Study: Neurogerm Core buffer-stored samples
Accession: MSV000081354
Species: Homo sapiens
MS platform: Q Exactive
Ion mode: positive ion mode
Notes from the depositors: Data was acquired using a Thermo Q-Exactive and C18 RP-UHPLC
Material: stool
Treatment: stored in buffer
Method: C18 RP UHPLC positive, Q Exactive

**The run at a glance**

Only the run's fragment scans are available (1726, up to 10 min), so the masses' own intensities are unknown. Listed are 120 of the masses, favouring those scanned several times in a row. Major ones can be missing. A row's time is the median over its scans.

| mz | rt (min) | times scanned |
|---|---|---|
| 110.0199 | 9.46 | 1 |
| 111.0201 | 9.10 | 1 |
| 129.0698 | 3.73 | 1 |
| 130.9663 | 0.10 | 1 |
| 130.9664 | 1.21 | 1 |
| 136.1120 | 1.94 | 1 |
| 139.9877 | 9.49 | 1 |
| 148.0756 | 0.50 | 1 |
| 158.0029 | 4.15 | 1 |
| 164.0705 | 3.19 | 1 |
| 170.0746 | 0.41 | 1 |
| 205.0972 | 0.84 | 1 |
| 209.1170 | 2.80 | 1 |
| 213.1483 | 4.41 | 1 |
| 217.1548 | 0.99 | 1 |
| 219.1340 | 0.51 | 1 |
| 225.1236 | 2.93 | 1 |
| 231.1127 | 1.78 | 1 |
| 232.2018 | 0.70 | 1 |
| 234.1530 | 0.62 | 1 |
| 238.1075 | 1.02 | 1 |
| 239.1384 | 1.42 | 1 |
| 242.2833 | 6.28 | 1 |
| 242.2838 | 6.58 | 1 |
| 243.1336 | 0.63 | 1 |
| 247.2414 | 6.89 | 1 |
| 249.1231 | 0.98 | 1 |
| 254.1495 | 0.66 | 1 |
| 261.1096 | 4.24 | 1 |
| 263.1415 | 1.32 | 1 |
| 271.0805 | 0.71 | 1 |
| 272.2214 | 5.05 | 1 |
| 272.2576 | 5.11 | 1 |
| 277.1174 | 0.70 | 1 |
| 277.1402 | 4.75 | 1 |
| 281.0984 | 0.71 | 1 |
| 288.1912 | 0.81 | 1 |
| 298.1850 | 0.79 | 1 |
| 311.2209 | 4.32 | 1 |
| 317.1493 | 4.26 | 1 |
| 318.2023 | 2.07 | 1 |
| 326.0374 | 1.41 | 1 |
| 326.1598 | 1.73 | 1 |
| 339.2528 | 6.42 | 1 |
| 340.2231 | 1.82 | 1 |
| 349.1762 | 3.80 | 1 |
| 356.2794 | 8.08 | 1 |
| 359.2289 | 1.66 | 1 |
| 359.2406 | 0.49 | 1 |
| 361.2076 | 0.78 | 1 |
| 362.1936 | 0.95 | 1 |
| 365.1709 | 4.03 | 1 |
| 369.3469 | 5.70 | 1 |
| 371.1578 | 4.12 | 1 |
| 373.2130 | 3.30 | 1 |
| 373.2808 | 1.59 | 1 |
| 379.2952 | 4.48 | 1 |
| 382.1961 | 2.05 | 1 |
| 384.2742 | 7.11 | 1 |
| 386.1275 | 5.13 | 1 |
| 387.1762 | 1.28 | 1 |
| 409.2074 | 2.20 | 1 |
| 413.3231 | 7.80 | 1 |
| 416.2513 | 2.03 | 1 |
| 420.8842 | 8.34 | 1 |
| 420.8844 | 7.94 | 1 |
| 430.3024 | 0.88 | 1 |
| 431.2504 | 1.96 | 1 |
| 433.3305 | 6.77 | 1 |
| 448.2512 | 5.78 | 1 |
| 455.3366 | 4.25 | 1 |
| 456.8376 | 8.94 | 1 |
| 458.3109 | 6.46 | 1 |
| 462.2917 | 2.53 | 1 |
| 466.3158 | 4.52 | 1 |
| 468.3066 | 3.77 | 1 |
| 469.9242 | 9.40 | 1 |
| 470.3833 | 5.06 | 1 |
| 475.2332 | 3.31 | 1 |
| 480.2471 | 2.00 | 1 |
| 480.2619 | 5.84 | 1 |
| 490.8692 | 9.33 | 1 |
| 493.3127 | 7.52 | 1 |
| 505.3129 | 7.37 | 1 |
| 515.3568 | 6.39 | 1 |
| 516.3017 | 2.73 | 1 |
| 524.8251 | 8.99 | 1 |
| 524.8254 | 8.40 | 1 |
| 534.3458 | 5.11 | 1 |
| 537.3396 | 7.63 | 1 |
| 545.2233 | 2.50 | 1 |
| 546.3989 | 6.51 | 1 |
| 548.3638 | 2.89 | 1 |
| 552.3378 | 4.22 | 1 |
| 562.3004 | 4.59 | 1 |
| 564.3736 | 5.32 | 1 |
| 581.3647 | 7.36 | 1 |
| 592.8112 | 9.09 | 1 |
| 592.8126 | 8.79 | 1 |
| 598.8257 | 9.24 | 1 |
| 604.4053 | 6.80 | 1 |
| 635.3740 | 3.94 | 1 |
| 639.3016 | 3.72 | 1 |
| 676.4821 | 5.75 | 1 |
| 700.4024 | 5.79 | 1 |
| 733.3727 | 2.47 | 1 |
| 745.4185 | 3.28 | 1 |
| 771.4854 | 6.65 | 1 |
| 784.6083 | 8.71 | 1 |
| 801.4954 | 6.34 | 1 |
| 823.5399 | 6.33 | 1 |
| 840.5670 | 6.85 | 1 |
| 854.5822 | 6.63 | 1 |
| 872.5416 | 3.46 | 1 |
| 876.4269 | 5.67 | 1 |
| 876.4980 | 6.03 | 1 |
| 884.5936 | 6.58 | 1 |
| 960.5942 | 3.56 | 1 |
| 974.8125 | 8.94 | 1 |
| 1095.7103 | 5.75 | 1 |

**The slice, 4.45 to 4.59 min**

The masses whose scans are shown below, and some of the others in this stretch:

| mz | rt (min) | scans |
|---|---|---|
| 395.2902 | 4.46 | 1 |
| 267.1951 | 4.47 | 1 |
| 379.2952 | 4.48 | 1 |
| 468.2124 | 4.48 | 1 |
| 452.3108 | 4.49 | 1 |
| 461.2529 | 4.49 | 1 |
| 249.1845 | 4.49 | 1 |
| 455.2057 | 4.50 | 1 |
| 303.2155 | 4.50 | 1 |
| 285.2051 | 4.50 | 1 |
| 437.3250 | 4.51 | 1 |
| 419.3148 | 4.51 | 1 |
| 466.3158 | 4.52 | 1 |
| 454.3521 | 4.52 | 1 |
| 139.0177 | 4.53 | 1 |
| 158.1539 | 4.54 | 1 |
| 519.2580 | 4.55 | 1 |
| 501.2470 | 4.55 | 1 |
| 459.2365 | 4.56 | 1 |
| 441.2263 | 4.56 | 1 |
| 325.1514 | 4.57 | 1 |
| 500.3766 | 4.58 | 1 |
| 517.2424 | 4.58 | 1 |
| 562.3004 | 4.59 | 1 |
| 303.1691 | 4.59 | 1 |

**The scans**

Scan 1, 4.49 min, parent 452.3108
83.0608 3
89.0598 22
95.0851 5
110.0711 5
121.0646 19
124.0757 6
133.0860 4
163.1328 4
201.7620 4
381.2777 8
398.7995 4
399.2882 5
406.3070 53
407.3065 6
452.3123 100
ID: Ion C24H42N3O5+, likely [M+H]+ of C24H41N3O5; structure open. A better scan would help confirm this.
Peak assignments: 452.3123 = precursor; 406.3070 = C23H40N3O3+ (CH2O2 lost); 381.2777 = C24H35N3O+•; 163.1328 = C8H19O3+; 124.0757 = C7H10NO+; 121.0646 = C8H9O+; 110.0711 = C5H8N3+; 95.0851 = C7H11+; 83.0608 = C4H7N2+
Structure candidates for C24H41N3O5 [M+H]+, most likely first: O=C(O)CCCCCCCCCCCCCCCCC(=O)NC(Cc1cnc[nH]1)C(=O)O (in silico) 13%; not listed 87%

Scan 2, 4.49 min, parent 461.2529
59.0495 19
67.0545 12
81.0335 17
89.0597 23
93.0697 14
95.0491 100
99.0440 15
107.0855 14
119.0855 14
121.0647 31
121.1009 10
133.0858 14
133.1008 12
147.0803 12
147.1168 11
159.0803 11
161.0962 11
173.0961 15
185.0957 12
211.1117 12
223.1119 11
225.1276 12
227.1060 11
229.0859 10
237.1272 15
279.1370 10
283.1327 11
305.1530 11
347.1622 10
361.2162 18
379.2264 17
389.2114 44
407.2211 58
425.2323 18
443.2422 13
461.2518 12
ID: Ion formula C26H37O7+; adduct and structure open.
Peak assignments: 461.2518 = precursor; 443.2422 = C26H35O6+ (H2O lost); 425.2323 = C26H33O5+ (2 H2O lost); 407.2211 = C26H31O4+ (3 H2O lost); 389.2114 = C26H29O3+; 379.2264 = C25H31O3+; 361.2162 = C25H29O2+; 283.1327 = C18H19O3+; 237.1272 = C17H17O+; 229.0859 = C14H13O3+; 227.1060 = C15H15O2+; 225.1276 = C16H17O+; 223.1119 = C16H15O+; 211.1117 = C15H15O+; 185.0957 = C13H13O+; 173.0961 = C12H13O+; 161.0962 = C11H13O+; 159.0803 = C11H11O+; 147.1168 = C11H15+; 147.0803 = C10H11O+; 133.1008 = C10H13+; 121.1009 = C9H13+; 121.0647 = C8H9O+; 119.0855 = C9H11+; 107.0855 = C8H11+; 99.0440 = C5H7O2+; 95.0491 = C6H7O+; 93.0697 = C7H9+; 81.0335 = C5H5O+; 67.0545 = C5H7+; 59.0495 = C3H7O+

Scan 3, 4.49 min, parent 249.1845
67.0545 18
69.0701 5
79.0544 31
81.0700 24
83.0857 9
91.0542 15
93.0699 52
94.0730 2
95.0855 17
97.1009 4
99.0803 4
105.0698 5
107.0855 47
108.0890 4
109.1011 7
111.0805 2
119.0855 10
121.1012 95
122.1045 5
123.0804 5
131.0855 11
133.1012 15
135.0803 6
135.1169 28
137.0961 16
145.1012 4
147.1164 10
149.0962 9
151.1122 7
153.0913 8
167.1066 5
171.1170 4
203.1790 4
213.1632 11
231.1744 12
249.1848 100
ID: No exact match. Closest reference: FA 18:3;O ([M+H-H2O]+ 277.2162), shifted by -28.0313 (-C2H4). Ion formula C16H25O2+. The link is tentative.
Peak assignments: 249.1848 = precursor; 231.1744 = C16H23O+ (H2O lost); 213.1632 = C16H21+ (2 H2O lost); 171.1170 = C13H15+; 149.0962 = C10H13O+; 147.1164 = C11H15+; 145.1012 = C11H13+; 137.0961 = C9H13O+; 135.1169 = C10H15+; 133.1012 = C10H13+; 131.0855 = C10H11+; 121.1012 = C9H13+; 119.0855 = C9H11+; 111.0805 = C7H11O+; 109.1011 = C8H13+; 107.0855 = C8H11+; 105.0698 = C8H9+; 97.1009 = C7H13+; 95.0855 = C7H11+; 93.0699 = C7H9+; 91.0542 = C7H7+; 83.0857 = C6H11+; 81.0700 = C6H9+; 79.0544 = C6H7+; 69.0701 = C5H9+; 67.0545 = C5H7+

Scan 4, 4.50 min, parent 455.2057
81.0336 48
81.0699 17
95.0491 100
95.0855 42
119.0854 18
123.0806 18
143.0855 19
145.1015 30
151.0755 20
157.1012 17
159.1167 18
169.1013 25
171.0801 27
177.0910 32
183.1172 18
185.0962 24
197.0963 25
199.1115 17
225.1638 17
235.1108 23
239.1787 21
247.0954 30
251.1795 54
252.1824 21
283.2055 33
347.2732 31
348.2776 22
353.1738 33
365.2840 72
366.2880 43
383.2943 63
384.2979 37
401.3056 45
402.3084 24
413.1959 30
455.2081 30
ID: Neutral losses: C2H2O to 413.1959. Fragments with one fitting formula: 169.1013 C13H13+, 159.1167 C12H15+, 157.1012 C12H13+, 151.0755 C9H11O2+, 145.1015 C11H13+, 143.0855 C11H11+, 123.0806 C8H11O+, 119.0854 C9H11+, 95.0855 C7H11+, 95.0491 C6H7O+, 81.0699 C6H9+, 81.0336 C5H5O+.

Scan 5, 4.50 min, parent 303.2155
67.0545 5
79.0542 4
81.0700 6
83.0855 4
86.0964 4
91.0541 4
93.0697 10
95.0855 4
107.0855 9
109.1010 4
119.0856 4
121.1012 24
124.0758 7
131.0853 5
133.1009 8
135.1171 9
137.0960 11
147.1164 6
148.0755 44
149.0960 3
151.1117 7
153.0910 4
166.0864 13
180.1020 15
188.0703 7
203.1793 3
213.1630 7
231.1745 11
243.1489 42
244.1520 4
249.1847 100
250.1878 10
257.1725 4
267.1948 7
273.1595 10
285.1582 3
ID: Best ion formula, uncertain: C16H31O5+.
Peak assignments: 267.1948 = C16H27O3+ (2 H2O lost); 249.1847 = C16H25O2+ (3 H2O lost); 231.1745 = C16H23O+; 213.1630 = C16H21+; 151.1117 = C10H15O+; 147.1164 = C11H15+; 137.0960 = C9H13O+; 135.1171 = C10H15+; 133.1009 = C10H13+; 131.0853 = C10H11+; 121.1012 = C9H13+; 109.1010 = C8H13+; 107.0855 = C8H11+; 95.0855 = C7H11+; 93.0697 = C7H9+; 83.0855 = C6H11+; 81.0700 = C6H9+; 67.0545 = C5H7+

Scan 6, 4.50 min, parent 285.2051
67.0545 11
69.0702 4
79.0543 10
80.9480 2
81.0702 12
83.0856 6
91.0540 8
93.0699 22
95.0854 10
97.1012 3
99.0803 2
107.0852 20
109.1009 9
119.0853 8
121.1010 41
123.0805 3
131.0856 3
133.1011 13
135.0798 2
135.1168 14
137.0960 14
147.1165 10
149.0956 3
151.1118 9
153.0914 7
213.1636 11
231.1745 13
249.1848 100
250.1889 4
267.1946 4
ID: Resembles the [M+H-H2O]+ spectrum of FA 18:2;O3 (m/z 311.2217); the precursor differs by -C2H2. That gives C16H29O4+. Treat the relationship as a lead only.
Peak assignments: 267.1946 = C16H27O3+ (H2O lost); 249.1848 = C16H25O2+ (2 H2O lost); 231.1745 = C16H23O+ (3 H2O lost); 213.1636 = C16H21+; 151.1118 = C10H15O+; 149.0956 = C10H13O+; 147.1165 = C11H15+; 137.0960 = C9H13O+; 135.1168 = C10H15+; 135.0798 = C9H11O+; 133.1011 = C10H13+; 131.0856 = C10H11+; 123.0805 = C8H11O+; 121.1010 = C9H13+; 119.0853 = C9H11+; 109.1009 = C8H13+; 107.0852 = C8H11+; 99.0803 = C6H11O+; 97.1012 = C7H13+; 95.0854 = C7H11+; 93.0699 = C7H9+; 91.0540 = C7H7+; 83.0856 = C6H11+; 81.0702 = C6H9+; 79.0543 = C6H7+; 69.0702 = C5H9+; 67.0545 = C5H7+

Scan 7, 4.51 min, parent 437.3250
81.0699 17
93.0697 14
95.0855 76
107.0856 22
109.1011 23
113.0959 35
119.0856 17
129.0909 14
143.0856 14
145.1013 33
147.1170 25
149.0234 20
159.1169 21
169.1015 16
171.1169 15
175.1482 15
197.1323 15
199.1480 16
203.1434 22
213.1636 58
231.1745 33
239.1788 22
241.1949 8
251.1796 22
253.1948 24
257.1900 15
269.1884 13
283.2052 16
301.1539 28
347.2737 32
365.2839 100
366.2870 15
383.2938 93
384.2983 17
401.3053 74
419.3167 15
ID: Ion C26H45O5+, likely [M+H]+ of C26H44O5; structure open. Class: Steroids and steroid derivatives.
Peak assignments: 419.3167 = C26H43O4+ (H2O lost); 401.3053 = C26H41O3+ (2 H2O lost); 383.2938 = C26H39O2+ (3 H2O lost); 365.2839 = C26H37O+; 347.2737 = C26H35+; 239.1788 = C18H23+; 231.1745 = C16H23O+; 213.1636 = C16H21+; 203.1434 = C14H19O+; 199.1480 = C15H19+; 197.1323 = C15H17+; 175.1482 = C13H19+; 171.1169 = C13H15+; 169.1015 = C13H13+; 159.1169 = C12H15+; 149.0234 = C8H5O3+; 147.1170 = C11H15+; 145.1013 = C11H13+; 143.0856 = C11H11+; 129.0909 = C7H13O2+; 119.0856 = C9H11+; 113.0959 = C7H13O+; 109.1011 = C8H13+; 107.0856 = C8H11+; 95.0855 = C7H11+; 93.0697 = C7H9+; 81.0699 = C6H9+

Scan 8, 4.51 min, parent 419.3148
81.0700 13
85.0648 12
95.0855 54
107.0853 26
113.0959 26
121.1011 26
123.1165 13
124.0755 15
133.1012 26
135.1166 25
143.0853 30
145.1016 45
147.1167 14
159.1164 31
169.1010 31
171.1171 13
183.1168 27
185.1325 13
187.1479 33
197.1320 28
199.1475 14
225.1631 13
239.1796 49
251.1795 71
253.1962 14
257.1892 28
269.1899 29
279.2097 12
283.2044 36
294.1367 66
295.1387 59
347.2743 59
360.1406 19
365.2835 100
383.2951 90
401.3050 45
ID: Elutes with scan 7, and the two masses fit one molecule, C26H44O5, as [M+H]+ there and [M+H-H2O]+ here. That would make the ion C26H43O4+.
Peak assignments: 401.3050 = C26H41O3+ (H2O lost); 383.2951 = C26H39O2+ (2 H2O lost); 365.2835 = C26H37O+ (3 H2O lost); 347.2743 = C26H35+; 257.1892 = C18H25O+; 225.1631 = C17H21+; 199.1475 = C15H19+; 197.1320 = C15H17+; 187.1479 = C14H19+; 185.1325 = C14H17+; 183.1168 = C14H15+; 171.1171 = C13H15+; 169.1010 = C13H13+; 159.1164 = C12H15+; 147.1167 = C11H15+; 145.1016 = C11H13+; 143.0853 = C11H11+; 135.1166 = C10H15+; 133.1012 = C10H13+; 123.1165 = C9H15+; 121.1011 = C9H13+; 113.0959 = C7H13O+; 107.0853 = C8H11+; 95.0855 = C7H11+; 85.0648 = C5H9O+; 81.0700 = C6H9+

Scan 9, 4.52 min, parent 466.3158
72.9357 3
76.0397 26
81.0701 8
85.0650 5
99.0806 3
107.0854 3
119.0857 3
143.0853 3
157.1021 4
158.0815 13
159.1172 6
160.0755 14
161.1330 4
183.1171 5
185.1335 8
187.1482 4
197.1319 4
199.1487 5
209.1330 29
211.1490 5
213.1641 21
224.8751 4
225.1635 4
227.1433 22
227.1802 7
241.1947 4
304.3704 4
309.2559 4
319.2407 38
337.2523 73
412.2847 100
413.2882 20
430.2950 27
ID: C26H43NO6, seen as [M+H]+. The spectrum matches glycocholic acid, C1CC(O)CC2CC(O)C3C(CC(O)C4(C)C(C(C)CCC(=O)NCC(=O)O)CCC34)C12C (MSI level 2).
Peak assignments: 430.2950 = C26H40NO4+ (2 H2O lost); 412.2847 = C26H38NO3+ (3 H2O lost); 337.2523 = C24H33O+; 319.2407 = C24H31+; 241.1947 = C18H25+; 227.1802 = C17H23+; 227.1433 = C16H19O+; 213.1641 = C16H21+; 209.1330 = C16H17+; 199.1487 = C15H19+; 159.1172 = C12H15+; 158.0815 = C7H12NO3+; 76.0397 = C2H6NO2+

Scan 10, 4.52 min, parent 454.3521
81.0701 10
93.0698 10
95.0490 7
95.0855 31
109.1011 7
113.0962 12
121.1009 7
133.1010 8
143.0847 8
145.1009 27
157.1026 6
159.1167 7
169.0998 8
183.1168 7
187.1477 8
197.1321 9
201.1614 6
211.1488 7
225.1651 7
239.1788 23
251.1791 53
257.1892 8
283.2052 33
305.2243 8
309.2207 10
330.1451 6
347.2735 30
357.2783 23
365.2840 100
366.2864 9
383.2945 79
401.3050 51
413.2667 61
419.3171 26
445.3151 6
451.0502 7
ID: Elutes with scan 7, and together they fit one molecule, C26H44O5, as [M+H]+ there and [M+NH4]+ here. The ion is then C26H48NO5+.
Peak assignments: 419.3171 = C26H43O4+ (H2O + NH3 lost); 401.3050 = C26H41O3+ (2 H2O + NH3 lost); 383.2945 = C26H39O2+; 365.2840 = C26H37O+; 357.2783 = C24H37O2+; 239.1788 = C18H23+; 211.1488 = C16H19+; 197.1321 = C15H17+; 187.1477 = C14H19+; 183.1168 = C14H15+; 159.1167 = C12H15+; 145.1009 = C11H13+; 143.0847 = C11H11+; 133.1010 = C10H13+; 121.1009 = C9H13+; 113.0962 = C7H13O+; 109.1011 = C8H13+; 95.0855 = C7H11+; 95.0490 = C6H7O+; 93.0698 = C7H9+; 81.0701 = C6H9+

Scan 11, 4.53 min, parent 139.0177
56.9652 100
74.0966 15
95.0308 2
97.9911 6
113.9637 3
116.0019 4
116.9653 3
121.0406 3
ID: Likely inorganic or metal-containing ion.

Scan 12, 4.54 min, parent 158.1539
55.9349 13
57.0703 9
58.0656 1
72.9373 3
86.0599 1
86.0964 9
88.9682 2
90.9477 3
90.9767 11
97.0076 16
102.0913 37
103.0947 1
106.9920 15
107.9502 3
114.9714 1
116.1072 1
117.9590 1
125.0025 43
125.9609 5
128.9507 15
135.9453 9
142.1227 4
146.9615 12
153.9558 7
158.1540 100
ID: Ion formula C9H20NO+; adduct and structure open.

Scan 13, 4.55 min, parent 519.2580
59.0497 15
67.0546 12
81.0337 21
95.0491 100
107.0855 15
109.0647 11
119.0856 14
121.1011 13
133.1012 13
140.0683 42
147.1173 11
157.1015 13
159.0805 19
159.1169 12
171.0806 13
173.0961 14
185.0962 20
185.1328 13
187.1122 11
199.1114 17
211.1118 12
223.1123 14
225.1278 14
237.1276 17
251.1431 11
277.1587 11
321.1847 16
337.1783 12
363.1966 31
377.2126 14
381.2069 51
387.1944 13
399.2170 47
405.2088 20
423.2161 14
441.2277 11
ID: Best ion formula, uncertain: C28H39O9+.
Peak assignments: 441.2277 = C26H33O6+ (C2H6O3 lost); 423.2161 = C26H31O5+; 399.2170 = C24H31O5+; 387.1944 = C26H27O3+; 381.2069 = C24H29O4+; 377.2126 = C25H29O3+; 321.1847 = C22H25O2+; 277.1587 = C20H21O+; 251.1431 = C18H19O+; 237.1276 = C17H17O+; 225.1278 = C16H17O+; 223.1123 = C16H15O+; 211.1118 = C15H15O+; 199.1114 = C14H15O+; 187.1122 = C13H15O+; 185.1328 = C14H17+; 185.0962 = C13H13O+; 173.0961 = C12H13O+; 171.0806 = C12H11O+; 159.1169 = C12H15+; 159.0805 = C11H11O+; 157.1015 = C12H13+; 147.1173 = C11H15+; 133.1012 = C10H13+; 121.1011 = C9H13+; 119.0856 = C9H11+; 109.0647 = C7H9O+; 107.0855 = C8H11+; 95.0491 = C6H7O+; 81.0337 = C5H5O+; 67.0546 = C5H7+; 59.0497 = C3H7O+

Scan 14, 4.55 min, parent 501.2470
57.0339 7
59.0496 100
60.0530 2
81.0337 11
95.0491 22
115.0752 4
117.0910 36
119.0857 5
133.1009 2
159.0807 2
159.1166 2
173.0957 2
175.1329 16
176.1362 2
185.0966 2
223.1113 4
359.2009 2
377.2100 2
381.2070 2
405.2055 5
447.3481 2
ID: Best ion formula, uncertain: C28H37O8+. A better scan would help confirm this.
Peak assignments: 405.2055 = C26H29O4+; 175.1329 = C9H19O3+; 119.0857 = C9H11+; 117.0910 = C6H13O2+; 115.0752 = C6H11O2+; 95.0491 = C6H7O+; 81.0337 = C5H5O+; 59.0496 = C3H7O+; 57.0339 = C3H5O+

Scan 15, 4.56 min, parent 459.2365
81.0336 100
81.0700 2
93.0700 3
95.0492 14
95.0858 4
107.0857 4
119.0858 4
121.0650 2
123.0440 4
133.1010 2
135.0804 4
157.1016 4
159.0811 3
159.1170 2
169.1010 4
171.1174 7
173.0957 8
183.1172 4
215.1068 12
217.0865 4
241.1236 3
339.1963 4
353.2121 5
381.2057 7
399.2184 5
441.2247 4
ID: Ion formula C26H35O7+; adduct and structure open.
Peak assignments: 381.2057 = C24H29O4+ (C2H6O3 lost); 353.2121 = C23H29O3+; 215.1068 = C14H15O2+; 173.0957 = C12H13O+; 171.1174 = C13H15+; 169.1010 = C13H13+; 107.0857 = C8H11+; 95.0492 = C6H7O+; 81.0336 = C5H5O+

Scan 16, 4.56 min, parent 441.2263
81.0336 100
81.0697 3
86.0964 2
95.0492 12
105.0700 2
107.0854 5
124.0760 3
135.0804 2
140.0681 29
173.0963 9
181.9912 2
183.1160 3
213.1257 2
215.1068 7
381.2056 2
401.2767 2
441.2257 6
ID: Ion formula C26H33O6+; adduct and structure open.
Peak assignments: 441.2257 = precursor; 215.1068 = C14H15O2+; 173.0963 = C12H13O+; 107.0854 = C8H11+; 95.0492 = C6H7O+; 81.0336 = C5H5O+

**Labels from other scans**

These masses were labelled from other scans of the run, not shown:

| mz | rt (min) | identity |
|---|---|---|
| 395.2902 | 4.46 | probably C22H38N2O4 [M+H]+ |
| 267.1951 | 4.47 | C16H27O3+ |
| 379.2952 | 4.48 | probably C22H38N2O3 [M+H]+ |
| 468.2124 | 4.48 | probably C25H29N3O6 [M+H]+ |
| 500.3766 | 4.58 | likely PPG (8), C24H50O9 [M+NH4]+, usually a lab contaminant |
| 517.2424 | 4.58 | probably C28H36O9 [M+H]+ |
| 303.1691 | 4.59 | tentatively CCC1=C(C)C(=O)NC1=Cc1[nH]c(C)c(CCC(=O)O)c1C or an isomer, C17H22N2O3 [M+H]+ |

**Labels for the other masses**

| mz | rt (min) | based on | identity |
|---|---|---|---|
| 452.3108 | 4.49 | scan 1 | probably C24H41N3O5 [M+H]+ |
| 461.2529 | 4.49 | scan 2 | C26H37O7+ |
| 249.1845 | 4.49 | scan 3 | C16H25O2+ |
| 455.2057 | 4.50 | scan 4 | no label |
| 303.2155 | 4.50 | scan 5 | tentatively C16H31O5+ |
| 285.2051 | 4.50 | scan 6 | C16H29O4+ |
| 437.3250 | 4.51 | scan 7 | probably C26H44O5 [M+H]+ |
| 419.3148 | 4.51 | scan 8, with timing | probably [M+H-H2O]+ of the molecule that gives 437.3250 (C26H44O5) |
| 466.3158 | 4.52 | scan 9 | putatively glycocholic acid, C26H43NO6 [M+H]+ |
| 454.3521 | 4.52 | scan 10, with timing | probably [M+NH4]+ of the molecule that gives 437.3250 (C26H44O5) |
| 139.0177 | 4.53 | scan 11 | probably an inorganic or metal-containing ion |
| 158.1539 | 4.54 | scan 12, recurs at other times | probably C9H20NO+ (perhaps background, or a peak's tail) |
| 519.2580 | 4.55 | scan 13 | tentatively C28H39O9+ |
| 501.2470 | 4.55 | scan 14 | tentatively C28H37O8+ |
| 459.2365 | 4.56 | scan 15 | C26H35O7+ |
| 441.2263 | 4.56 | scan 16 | C26H33O6+ |
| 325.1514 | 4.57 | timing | probably [M+Na]+ of the molecule that gives 303.1691 (tentatively CCC1=C(C)C(=O)NC1=Cc1[nH]c(C)c(CCC(=O)O)c1C or an isomer) |
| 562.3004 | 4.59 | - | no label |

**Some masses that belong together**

- At 4.51 min, 3 masses probably come from one molecule, C26H44O5: 437.3250 [M+H]+, 454.3521 [M+NH4]+ and 419.3148 [M+H-H2O]+.
- At 4.59 min, 2 masses probably come from one molecule, tentatively CCC1=C(C)C(=O)NC1=Cc1[nH]c(C)c(CCC(=O)O)c1C or an isomer (C17H22N2O3): 303.1691 [M+H]+ and 325.1514 [M+Na]+.